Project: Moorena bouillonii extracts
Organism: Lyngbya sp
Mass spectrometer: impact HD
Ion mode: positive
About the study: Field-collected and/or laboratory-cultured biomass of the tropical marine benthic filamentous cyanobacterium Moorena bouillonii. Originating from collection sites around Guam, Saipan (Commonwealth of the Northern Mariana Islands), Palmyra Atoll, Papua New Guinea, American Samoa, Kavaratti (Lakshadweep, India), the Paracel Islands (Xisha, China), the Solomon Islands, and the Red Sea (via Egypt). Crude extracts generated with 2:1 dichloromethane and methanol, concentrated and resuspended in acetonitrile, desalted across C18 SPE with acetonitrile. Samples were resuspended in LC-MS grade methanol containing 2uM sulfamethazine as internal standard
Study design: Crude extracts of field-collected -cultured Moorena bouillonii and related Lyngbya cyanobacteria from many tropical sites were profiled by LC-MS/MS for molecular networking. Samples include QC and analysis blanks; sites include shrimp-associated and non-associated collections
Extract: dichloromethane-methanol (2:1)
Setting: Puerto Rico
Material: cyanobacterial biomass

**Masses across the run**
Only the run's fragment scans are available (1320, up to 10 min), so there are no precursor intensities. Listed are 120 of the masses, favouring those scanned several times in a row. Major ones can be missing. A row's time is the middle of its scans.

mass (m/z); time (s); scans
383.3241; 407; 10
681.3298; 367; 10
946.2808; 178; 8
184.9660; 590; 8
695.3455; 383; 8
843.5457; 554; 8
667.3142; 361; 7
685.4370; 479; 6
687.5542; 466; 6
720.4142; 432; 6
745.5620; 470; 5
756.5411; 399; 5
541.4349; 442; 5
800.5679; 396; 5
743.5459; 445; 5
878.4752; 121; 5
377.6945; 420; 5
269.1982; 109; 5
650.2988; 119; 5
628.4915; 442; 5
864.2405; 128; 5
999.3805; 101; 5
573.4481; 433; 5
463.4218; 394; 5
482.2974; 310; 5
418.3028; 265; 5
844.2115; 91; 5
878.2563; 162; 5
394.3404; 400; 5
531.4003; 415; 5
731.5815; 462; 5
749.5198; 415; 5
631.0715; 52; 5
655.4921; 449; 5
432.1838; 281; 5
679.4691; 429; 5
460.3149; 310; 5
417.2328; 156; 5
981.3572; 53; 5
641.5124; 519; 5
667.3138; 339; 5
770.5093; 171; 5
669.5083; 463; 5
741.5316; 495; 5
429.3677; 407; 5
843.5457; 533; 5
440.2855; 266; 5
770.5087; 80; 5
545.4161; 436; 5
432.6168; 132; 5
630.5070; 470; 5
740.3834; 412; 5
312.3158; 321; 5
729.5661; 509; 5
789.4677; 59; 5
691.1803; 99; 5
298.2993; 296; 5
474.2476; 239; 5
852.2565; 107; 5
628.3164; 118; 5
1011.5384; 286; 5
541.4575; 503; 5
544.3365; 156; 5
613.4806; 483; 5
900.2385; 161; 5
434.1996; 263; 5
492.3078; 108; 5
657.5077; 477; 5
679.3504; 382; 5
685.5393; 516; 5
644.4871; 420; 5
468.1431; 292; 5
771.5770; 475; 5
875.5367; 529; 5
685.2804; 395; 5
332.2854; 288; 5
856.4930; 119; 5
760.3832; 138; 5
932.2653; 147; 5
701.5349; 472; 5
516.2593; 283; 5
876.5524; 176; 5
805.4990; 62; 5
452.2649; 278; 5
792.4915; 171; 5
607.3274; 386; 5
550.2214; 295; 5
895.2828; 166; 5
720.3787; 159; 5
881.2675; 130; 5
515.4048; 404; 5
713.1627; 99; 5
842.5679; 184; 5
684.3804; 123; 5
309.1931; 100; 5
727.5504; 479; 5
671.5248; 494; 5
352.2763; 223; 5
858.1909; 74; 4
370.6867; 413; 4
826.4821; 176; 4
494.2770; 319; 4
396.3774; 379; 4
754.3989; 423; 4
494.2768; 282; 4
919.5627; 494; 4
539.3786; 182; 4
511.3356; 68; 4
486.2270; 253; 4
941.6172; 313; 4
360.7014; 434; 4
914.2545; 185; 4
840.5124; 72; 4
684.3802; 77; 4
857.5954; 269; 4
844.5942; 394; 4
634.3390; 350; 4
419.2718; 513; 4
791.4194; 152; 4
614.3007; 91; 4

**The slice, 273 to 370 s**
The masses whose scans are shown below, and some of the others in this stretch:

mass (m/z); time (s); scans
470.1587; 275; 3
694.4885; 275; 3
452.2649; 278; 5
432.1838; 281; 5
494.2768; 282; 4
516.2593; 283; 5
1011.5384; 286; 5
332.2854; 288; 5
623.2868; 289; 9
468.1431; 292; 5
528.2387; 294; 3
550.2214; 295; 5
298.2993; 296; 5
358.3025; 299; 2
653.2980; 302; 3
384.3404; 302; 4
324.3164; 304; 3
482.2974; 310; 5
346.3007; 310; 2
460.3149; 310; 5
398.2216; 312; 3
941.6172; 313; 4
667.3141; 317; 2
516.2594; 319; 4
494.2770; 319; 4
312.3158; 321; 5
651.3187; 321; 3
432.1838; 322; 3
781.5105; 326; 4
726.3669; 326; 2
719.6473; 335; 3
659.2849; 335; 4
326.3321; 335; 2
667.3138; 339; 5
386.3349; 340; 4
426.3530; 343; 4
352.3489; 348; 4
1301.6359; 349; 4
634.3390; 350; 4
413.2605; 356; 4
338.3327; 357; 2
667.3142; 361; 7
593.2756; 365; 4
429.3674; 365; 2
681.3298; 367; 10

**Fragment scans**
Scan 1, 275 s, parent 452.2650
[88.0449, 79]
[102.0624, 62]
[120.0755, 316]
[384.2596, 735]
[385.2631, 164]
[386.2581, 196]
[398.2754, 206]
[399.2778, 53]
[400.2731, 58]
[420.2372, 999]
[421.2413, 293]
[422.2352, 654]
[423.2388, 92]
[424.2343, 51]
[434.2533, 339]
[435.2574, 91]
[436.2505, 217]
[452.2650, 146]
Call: Losses from the precursor: H2O to 434.2533, CH4O to 420.2372.

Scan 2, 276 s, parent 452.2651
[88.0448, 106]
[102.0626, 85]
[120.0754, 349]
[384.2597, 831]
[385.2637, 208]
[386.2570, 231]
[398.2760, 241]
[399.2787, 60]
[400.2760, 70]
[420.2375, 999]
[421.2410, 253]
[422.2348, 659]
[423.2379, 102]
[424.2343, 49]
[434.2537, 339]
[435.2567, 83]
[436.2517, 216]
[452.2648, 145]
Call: Losses from the precursor: H2O to 434.2537, CH4O to 420.2375.

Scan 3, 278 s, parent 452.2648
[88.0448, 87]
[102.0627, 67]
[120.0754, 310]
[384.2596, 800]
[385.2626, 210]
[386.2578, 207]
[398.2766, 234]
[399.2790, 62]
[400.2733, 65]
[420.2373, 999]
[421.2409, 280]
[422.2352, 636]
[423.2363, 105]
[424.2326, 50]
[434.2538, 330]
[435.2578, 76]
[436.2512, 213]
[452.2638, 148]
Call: Losses from the precursor: H2O to 434.2538, CH4O to 420.2373.

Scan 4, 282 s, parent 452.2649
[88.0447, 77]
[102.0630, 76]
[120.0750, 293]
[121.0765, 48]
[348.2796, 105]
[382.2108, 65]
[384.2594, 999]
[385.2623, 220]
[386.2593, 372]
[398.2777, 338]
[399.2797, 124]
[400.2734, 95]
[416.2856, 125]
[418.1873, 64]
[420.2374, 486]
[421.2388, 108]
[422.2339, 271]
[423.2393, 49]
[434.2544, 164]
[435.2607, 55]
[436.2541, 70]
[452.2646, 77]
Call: Losses from the precursor: H2O to 434.2544, CH4O to 420.2374.

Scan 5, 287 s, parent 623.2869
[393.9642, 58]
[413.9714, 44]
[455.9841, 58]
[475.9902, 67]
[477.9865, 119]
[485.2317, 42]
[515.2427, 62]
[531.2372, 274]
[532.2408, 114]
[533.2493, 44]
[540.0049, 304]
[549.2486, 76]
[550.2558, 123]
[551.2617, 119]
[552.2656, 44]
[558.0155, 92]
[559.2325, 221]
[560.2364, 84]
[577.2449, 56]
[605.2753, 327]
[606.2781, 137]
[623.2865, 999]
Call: Losses from the precursor: H2O to 605.2753, C2H6O to 577.2449.

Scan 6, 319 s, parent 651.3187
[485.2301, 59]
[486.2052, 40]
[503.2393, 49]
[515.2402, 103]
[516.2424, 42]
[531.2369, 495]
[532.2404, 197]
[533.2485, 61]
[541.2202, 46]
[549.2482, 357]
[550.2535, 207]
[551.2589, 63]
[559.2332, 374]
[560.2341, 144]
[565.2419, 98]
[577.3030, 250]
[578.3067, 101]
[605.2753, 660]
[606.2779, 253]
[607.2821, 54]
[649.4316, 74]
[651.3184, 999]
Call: C38H43N4O6+; most likely C38H42N4O6 as [M+H]+. No structure assigned. Confidence 0.95. Class: Tetrapyrroles and derivatives.
Fragment ions: m/z 651.3184 C38H43N4O6+ (precursor) | m/z 605.2753 C36H37N4O5+ (loss of C2H6O) | m/z 559.2332 C36H33NO5+• | m/z 549.2482 C33H33N4O4+ | m/z 531.2369 C30H33N3O6+• | m/z 515.2402 C30H33N3O5+• | m/z 486.2052 C33H28NO3+

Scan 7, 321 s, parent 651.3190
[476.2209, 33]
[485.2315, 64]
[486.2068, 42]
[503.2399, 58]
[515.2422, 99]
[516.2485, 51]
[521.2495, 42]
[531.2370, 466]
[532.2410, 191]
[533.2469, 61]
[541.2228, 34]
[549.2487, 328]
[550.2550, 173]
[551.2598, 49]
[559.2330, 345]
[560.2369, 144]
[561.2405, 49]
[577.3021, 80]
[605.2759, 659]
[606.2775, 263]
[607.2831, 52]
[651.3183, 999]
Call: C38H43N4O6+; most likely C38H42N4O6 as [M+H]+. No structure assigned. Confidence 0.96. Class: Tetrapyrroles and derivatives.
Fragment ions: m/z 651.3183 C38H43N4O6+ (precursor) | m/z 605.2759 C36H37N4O5+ (loss of C2H6O) | m/z 549.2487 C33H33N4O4+ | m/z 516.2485 C30H34N3O5+ | m/z 486.2068 C33H28NO3+ | m/z 485.2315 C31H33O5+

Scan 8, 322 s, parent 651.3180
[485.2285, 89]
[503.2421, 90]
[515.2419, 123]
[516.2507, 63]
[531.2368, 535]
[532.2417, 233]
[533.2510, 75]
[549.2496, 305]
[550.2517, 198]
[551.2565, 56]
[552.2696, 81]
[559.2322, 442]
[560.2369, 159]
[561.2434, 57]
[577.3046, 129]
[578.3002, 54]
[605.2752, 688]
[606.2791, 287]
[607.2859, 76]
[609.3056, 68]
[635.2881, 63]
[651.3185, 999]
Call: C38H43N4O6+; most likely C38H42N4O6 as [M+H]+. No structure assigned. Confidence 0.95. Class: Tetrapyrroles and derivatives.
Fragment ions: m/z 651.3185 C38H43N4O6+ (precursor) | m/z 635.2881 C37H39N4O6+ (loss of CH4) | m/z 609.3056 C36H41N4O5+ (loss of C2H2O) | m/z 605.2752 C36H37N4O5+ (loss of C2H6O) | m/z 578.3002 C36H40N3O4+ (loss of C2H3NO2) | m/z 577.3046 C37H41N2O4+ (loss of CH2N2O2) | m/z 549.2496 C33H33N4O4+ | m/z 533.2510 C30H35N3O6+• | m/z 531.2368 C30H33N3O6+• | m/z 515.2419 C32H35O6+ | m/z 503.2421 C31H35O6+

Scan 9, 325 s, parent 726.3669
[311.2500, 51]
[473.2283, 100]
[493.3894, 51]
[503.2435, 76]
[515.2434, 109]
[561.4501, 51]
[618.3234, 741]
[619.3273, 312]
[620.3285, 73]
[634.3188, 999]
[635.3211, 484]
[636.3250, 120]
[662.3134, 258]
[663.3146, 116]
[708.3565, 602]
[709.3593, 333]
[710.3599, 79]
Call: Formula C42H49F2N5O2S ([M+H]+), rings plus double bonds: 20. No structure assigned.
Fragment ions: m/z 709.3593 C42H49F2N5OS+• | m/z 708.3565 C42H48F2N5OS+ (loss of H2O) | m/z 662.3134 C40H42F2N5S+ | m/z 503.2435 C32H31N4O2+

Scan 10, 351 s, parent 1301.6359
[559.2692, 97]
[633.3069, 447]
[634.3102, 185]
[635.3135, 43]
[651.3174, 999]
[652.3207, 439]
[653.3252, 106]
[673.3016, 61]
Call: Best ion formula, uncertain: C76H85N8O12+. Another ion of the same compound would help confirm this. Much of the strong signal is not assigned to this ion.

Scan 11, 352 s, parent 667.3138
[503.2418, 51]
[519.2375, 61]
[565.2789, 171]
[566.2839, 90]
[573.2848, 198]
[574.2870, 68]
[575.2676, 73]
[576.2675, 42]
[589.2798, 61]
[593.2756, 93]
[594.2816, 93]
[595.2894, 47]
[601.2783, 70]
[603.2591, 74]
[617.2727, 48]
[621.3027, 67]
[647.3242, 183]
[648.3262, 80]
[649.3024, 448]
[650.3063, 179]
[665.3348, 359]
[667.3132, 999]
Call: C38H43N4O7+; most likely C38H42N4O7 as [M+H]+. No structure assigned. Confidence 0.85.
Fragment ions: m/z 667.3132 C38H43N4O7+ (precursor) | m/z 649.3024 C38H41N4O6+ (loss of H2O) | m/z 603.2591 C36H35N4O5+ | m/z 601.2783 C34H39N3O7+• | m/z 595.2894 C35H39N4O5+ (loss of C3H4O2) | m/z 594.2816 C35H38N4O5+• | m/z 593.2756 C35H37N4O5+ (loss of C3H6O2) | m/z 589.2798 C36H37N4O4+ (loss of C2H6O3) | m/z 575.2676 C37H37NO5+• | m/z 503.2418 C31H35O6+
Ranked candidates for C38H42N4O7 [M+H]+: C=Cc1c(C)c2cc3nc(c4c5nc(cc6[nH]c(cc1[nH]2)c(C)c6CC)C(C)=C5C(=O)OC4(O)C(=O)OCC)C(CCC(=O)OCC)C3C: 0.13 | none of these: 0.87

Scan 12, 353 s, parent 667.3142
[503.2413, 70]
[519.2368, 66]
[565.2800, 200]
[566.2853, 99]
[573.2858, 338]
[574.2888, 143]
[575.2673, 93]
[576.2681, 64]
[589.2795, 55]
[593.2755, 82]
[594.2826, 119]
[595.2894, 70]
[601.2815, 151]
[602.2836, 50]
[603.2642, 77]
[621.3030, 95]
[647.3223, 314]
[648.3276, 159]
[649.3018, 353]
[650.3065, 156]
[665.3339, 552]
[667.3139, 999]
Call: C38H43N4O7+; most likely C38H42N4O7 as [M+H]+. No structure assigned.

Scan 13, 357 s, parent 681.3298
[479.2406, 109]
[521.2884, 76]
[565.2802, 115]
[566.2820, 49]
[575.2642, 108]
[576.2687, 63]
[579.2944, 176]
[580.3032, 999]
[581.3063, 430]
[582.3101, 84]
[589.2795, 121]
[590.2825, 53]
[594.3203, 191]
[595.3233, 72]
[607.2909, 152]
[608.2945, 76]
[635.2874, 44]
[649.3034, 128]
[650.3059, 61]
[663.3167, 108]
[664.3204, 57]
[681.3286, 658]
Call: Losses from the precursor: H2O to 663.3167, CH4O to 649.3034.

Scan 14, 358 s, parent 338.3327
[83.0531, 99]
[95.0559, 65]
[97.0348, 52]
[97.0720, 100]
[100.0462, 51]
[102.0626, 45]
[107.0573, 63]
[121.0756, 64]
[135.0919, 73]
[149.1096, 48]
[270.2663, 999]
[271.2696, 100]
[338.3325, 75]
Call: Low-mass fragments fit 135.0919 C8H11N2+, 121.0756 C7H9N2+.

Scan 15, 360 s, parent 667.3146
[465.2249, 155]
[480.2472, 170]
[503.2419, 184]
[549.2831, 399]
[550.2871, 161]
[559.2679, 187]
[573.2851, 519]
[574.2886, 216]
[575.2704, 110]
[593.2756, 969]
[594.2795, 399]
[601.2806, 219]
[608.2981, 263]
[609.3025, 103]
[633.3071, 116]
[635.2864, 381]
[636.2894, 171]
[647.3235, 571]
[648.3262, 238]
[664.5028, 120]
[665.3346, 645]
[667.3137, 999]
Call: C38H43N4O7+; most likely C38H42N4O7 as [M+H]+. No structure assigned. Confidence 0.81. Class: Tetrapyrroles and derivatives.
Fragment ions: m/z 667.3137 C38H43N4O7+ (precursor) | m/z 635.2864 C37H39N4O6+ (loss of CH4O) | m/z 608.2981 C36H40N4O5+• | m/z 601.2806 C37H37N4O4+ | m/z 593.2756 C35H37N4O5+ (loss of C3H6O2) | m/z 559.2679 C34H39O7+ | m/z 503.2419 C31H35O6+ | m/z 465.2249 C26H31N3O5+•
Ranked candidates for C38H42N4O7 [M+H]+: COC(=O)CCC1=C(C)c2cc3[nH]c(cc4nc(cc5[nH]c(cc1n2)c(C)c5CCC(=O)OC)C(CCC(=O)OC)=C4C)c(C)c3C(C)=O: 0.22 | C=Cc1c2[nH]c(c1C)C=C1N=C(C(=C(O)C(=O)OC)C3=NC(=CC4=NC(=C2)C(C)=C4CC)C(C)=C3C(=O)OC)C(CCC(=O)OCC)C1C: 0.05 | CCC1=C(C)C2=NC1=CC1=C(C)C3=C(O)C(C)(C(=O)OC)C(=C4NC(=CC5=NC(=C2)C(CC(=O)OC)=C5C)C(C)C4CCC(=O)OC)C3=N1: 0.04 | none of these: 0.69

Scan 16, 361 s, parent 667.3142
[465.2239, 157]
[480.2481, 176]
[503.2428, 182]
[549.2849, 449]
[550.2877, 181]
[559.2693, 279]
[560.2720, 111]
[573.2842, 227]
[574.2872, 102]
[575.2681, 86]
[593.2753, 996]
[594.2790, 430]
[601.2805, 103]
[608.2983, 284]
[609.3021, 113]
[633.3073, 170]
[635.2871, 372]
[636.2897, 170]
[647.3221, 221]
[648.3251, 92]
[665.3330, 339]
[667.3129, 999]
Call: C38H43N4O7+; most likely C38H42N4O7 as [M+H]+. No structure assigned. Confidence 0.83. Class: Tetrapyrroles and derivatives.
Fragment ions: m/z 667.3129 C38H43N4O7+ (precursor) | m/z 635.2871 C37H39N4O6+ (loss of CH4O) | m/z 601.2805 C37H37N4O4+ | m/z 593.2753 C35H37N4O5+ (loss of C3H6O2) | m/z 480.2481 C27H34N3O5+
Ranked candidates for C38H42N4O7 [M+H]+: COC(=O)CCC1=C(C)c2cc3[nH]c(cc4nc(cc5[nH]c(cc1n2)c(C)c5CCC(=O)OC)C(CCC(=O)OC)=C4C)c(C)c3C(C)=O: 0.22 | C=Cc1c2[nH]c(c1C)C=C1N=C(C(=C(O)C(=O)OC)C3=NC(=CC4=NC(=C2)C(C)=C4CC)C(C)=C3C(=O)OC)C(CCC(=O)OCC)C1C: 0.05 | CCC1=C(C)C2=NC1=CC1=C(C)C3=C(O)C(C)(C(=O)OC)C(=C4NC(=CC5=NC(=C2)C(CC(=O)OC)=C5C)C(C)C4CCC(=O)OC)C3=N1: 0.04 | none of these: 0.69

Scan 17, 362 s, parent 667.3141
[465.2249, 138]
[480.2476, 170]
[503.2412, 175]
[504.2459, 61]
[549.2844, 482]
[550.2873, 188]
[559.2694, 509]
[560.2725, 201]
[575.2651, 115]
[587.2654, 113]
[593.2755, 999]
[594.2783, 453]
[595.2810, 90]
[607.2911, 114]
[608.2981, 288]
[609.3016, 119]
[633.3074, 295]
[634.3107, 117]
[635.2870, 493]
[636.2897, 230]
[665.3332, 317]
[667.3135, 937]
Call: C38H43N4O7+; most likely C38H42N4O7 as [M+H]+. No structure assigned. A better scan would help confirm this. Confidence 0.80.
Fragment ions: m/z 667.3135 C38H43N4O7+ (precursor) | m/z 635.2870 C37H39N4O6+ (loss of CH4O) | m/z 608.2981 C36H40N4O5+• | m/z 607.2911 C36H39N4O5+ (loss of C2H4O2) | m/z 593.2755 C35H37N4O5+ (loss of C3H6O2) | m/z 587.2654 C36H35N4O4+ | m/z 575.2651 C35H35N4O4+ (loss of C3H8O3) | m/z 480.2476 C27H34N3O5+ | m/z 465.2249 C26H31N3O5+•
Ranked candidates for C38H42N4O7 [M+H]+: COC(=O)CCC1=C(C)c2cc3[nH]c(cc4nc(cc5[nH]c(cc1n2)c(C)c5CCC(=O)OC)C(CCC(=O)OC)=C4C)c(C)c3C(C)=O: 0.18 | C=Cc1c2[nH]c(c1C)C=C1N=C(C(=C(O)C(=O)OC)C3=NC(=CC4=NC(=C2)C(C)=C4CC)C(C)=C3C(=O)OC)C(CCC(=O)OCC)C1C: 0.04 | CCC1=C(C)C2=NC1=CC1=C(C)C3=C(O)C(C)(C(=O)OC)C(=C4NC(=CC5=NC(=C2)C(CC(=O)OC)=C5C)C(C)C4CCC(=O)OC)C3=N1: 0.03 | none of these: 0.75

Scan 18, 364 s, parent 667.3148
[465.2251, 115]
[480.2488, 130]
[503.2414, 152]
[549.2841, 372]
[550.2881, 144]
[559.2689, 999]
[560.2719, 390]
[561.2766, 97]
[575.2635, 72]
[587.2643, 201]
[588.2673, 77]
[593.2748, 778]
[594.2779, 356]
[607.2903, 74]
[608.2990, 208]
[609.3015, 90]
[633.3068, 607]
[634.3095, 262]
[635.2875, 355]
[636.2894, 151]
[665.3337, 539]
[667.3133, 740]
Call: C38H43N4O7+; most likely C38H42N4O7 as [M+H]+. No structure assigned. A better scan would help confirm this. Confidence 0.75.
Fragment ions: m/z 667.3133 C38H43N4O7+ (precursor) | m/z 635.2875 C37H39N4O6+ (loss of CH4O) | m/z 607.2903 C36H39N4O5+ (loss of C2H4O2) | m/z 593.2748 C35H37N4O5+ (loss of C3H6O2) | m/z 587.2643 C36H35N4O4+ | m/z 575.2635 C35H35N4O4+ (loss of C3H8O3) | m/z 480.2488 C27H34N3O5+ | m/z 465.2251 C26H31N3O5+•
Ranked candidates for C38H42N4O7 [M+H]+: COC(=O)CCC1=C(C)c2cc3[nH]c(cc4nc(cc5[nH]c(cc1n2)c(C)c5CCC(=O)OC)C(CCC(=O)OC)=C4C)c(C)c3C(C)=O: 0.16 | C=Cc1c2[nH]c(c1C)C=C1N=C(C(=C(O)C(=O)OC)C3=NC(=CC4=NC(=C2)C(C)=C4CC)C(C)=C3C(=O)OC)C(CCC(=O)OCC)C1C: 0.04 | CCC1=C(C)C2=NC1=CC1=C(C)C3=C(O)C(C)(C(=O)OC)C(=C4NC(=CC5=NC(=C2)C(CC(=O)OC)=C5C)C(C)C4CCC(=O)OC)C3=N1: 0.03 | none of these: 0.77

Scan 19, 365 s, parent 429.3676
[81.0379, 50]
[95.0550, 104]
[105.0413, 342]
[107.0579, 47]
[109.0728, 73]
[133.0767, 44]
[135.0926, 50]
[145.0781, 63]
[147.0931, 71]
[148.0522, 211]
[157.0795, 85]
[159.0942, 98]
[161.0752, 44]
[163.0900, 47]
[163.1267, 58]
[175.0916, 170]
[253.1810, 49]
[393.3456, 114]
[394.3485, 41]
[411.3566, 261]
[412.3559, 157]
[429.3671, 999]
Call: Losses from the precursor: H2O to 411.3566, 2 H2O to 393.3456.

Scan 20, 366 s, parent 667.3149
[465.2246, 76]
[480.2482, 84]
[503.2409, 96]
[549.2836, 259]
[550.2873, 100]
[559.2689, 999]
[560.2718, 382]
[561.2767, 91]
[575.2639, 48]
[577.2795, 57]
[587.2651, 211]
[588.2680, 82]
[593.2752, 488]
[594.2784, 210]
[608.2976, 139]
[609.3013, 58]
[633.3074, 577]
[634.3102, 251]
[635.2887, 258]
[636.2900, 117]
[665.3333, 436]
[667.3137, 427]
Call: Best ion formula, uncertain: C38H43N4O7+. A better scan would help confirm this.

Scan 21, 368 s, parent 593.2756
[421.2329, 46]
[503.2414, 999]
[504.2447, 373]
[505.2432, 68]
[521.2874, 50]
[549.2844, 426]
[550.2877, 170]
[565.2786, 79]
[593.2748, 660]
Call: Best ion formula, uncertain: C35H37N4O5+. A better scan would help confirm this. Confidence 0.54.
Fragment ions: m/z 593.2748 C35H37N4O5+ (precursor) | m/z 549.2844 C34H37N4O3+ (loss of CO2) | m/z 503.2414 C29H33N3O5+•

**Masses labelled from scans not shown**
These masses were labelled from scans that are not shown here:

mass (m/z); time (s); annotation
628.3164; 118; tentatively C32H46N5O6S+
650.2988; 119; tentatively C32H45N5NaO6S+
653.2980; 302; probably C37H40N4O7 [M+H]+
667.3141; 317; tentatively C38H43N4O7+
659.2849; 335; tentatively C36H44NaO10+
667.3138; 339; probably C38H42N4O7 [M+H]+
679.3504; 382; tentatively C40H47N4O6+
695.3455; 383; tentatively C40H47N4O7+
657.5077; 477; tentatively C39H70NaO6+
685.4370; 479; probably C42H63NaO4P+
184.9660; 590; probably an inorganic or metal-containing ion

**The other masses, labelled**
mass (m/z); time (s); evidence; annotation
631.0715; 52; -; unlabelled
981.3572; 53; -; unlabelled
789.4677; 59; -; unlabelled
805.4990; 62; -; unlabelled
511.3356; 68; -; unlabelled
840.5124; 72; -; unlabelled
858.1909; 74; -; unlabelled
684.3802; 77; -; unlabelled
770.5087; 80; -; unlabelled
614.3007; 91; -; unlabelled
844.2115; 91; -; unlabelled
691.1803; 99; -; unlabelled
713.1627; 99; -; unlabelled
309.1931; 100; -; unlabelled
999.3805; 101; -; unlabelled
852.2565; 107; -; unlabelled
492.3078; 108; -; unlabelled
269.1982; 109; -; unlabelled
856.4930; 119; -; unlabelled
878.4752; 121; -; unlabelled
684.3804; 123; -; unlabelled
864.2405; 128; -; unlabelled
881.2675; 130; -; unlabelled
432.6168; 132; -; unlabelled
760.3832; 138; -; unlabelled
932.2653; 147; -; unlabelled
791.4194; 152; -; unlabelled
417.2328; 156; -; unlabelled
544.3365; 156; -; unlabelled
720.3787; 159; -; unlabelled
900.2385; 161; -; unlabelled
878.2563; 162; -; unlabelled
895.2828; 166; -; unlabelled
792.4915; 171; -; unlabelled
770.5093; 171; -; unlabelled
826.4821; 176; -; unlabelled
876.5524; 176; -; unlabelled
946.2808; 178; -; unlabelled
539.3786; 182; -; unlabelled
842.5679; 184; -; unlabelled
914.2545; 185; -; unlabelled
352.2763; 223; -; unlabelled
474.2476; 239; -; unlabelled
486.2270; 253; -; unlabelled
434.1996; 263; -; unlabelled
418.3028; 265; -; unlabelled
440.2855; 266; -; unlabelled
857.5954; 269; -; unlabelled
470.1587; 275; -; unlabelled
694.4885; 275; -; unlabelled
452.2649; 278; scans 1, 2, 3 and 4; unlabelled
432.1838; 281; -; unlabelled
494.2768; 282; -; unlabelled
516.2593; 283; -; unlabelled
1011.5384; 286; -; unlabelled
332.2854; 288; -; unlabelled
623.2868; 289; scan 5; unlabelled
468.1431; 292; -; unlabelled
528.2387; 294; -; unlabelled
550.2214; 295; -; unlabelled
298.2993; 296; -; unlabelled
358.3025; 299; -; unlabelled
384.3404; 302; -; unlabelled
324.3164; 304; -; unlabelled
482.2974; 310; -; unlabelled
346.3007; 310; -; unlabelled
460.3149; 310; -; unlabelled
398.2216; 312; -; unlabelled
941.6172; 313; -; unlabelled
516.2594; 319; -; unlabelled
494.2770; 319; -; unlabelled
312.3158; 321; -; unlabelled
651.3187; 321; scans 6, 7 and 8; probably C38H42N4O6 [M+H]+
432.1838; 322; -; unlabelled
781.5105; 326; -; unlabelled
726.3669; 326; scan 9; probably C42H49F2N5O2S [M+H]+
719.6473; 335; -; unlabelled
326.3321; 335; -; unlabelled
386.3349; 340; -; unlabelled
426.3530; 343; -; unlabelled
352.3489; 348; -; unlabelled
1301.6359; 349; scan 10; tentatively C76H85N8O12+ (the spectrum may be mixed)
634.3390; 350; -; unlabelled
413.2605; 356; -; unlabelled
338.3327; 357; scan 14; unlabelled
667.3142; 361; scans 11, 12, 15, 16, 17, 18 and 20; probably C38H42N4O7 [M+H]+
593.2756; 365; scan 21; tentatively C35H37N4O5+
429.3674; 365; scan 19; unlabelled
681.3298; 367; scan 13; unlabelled
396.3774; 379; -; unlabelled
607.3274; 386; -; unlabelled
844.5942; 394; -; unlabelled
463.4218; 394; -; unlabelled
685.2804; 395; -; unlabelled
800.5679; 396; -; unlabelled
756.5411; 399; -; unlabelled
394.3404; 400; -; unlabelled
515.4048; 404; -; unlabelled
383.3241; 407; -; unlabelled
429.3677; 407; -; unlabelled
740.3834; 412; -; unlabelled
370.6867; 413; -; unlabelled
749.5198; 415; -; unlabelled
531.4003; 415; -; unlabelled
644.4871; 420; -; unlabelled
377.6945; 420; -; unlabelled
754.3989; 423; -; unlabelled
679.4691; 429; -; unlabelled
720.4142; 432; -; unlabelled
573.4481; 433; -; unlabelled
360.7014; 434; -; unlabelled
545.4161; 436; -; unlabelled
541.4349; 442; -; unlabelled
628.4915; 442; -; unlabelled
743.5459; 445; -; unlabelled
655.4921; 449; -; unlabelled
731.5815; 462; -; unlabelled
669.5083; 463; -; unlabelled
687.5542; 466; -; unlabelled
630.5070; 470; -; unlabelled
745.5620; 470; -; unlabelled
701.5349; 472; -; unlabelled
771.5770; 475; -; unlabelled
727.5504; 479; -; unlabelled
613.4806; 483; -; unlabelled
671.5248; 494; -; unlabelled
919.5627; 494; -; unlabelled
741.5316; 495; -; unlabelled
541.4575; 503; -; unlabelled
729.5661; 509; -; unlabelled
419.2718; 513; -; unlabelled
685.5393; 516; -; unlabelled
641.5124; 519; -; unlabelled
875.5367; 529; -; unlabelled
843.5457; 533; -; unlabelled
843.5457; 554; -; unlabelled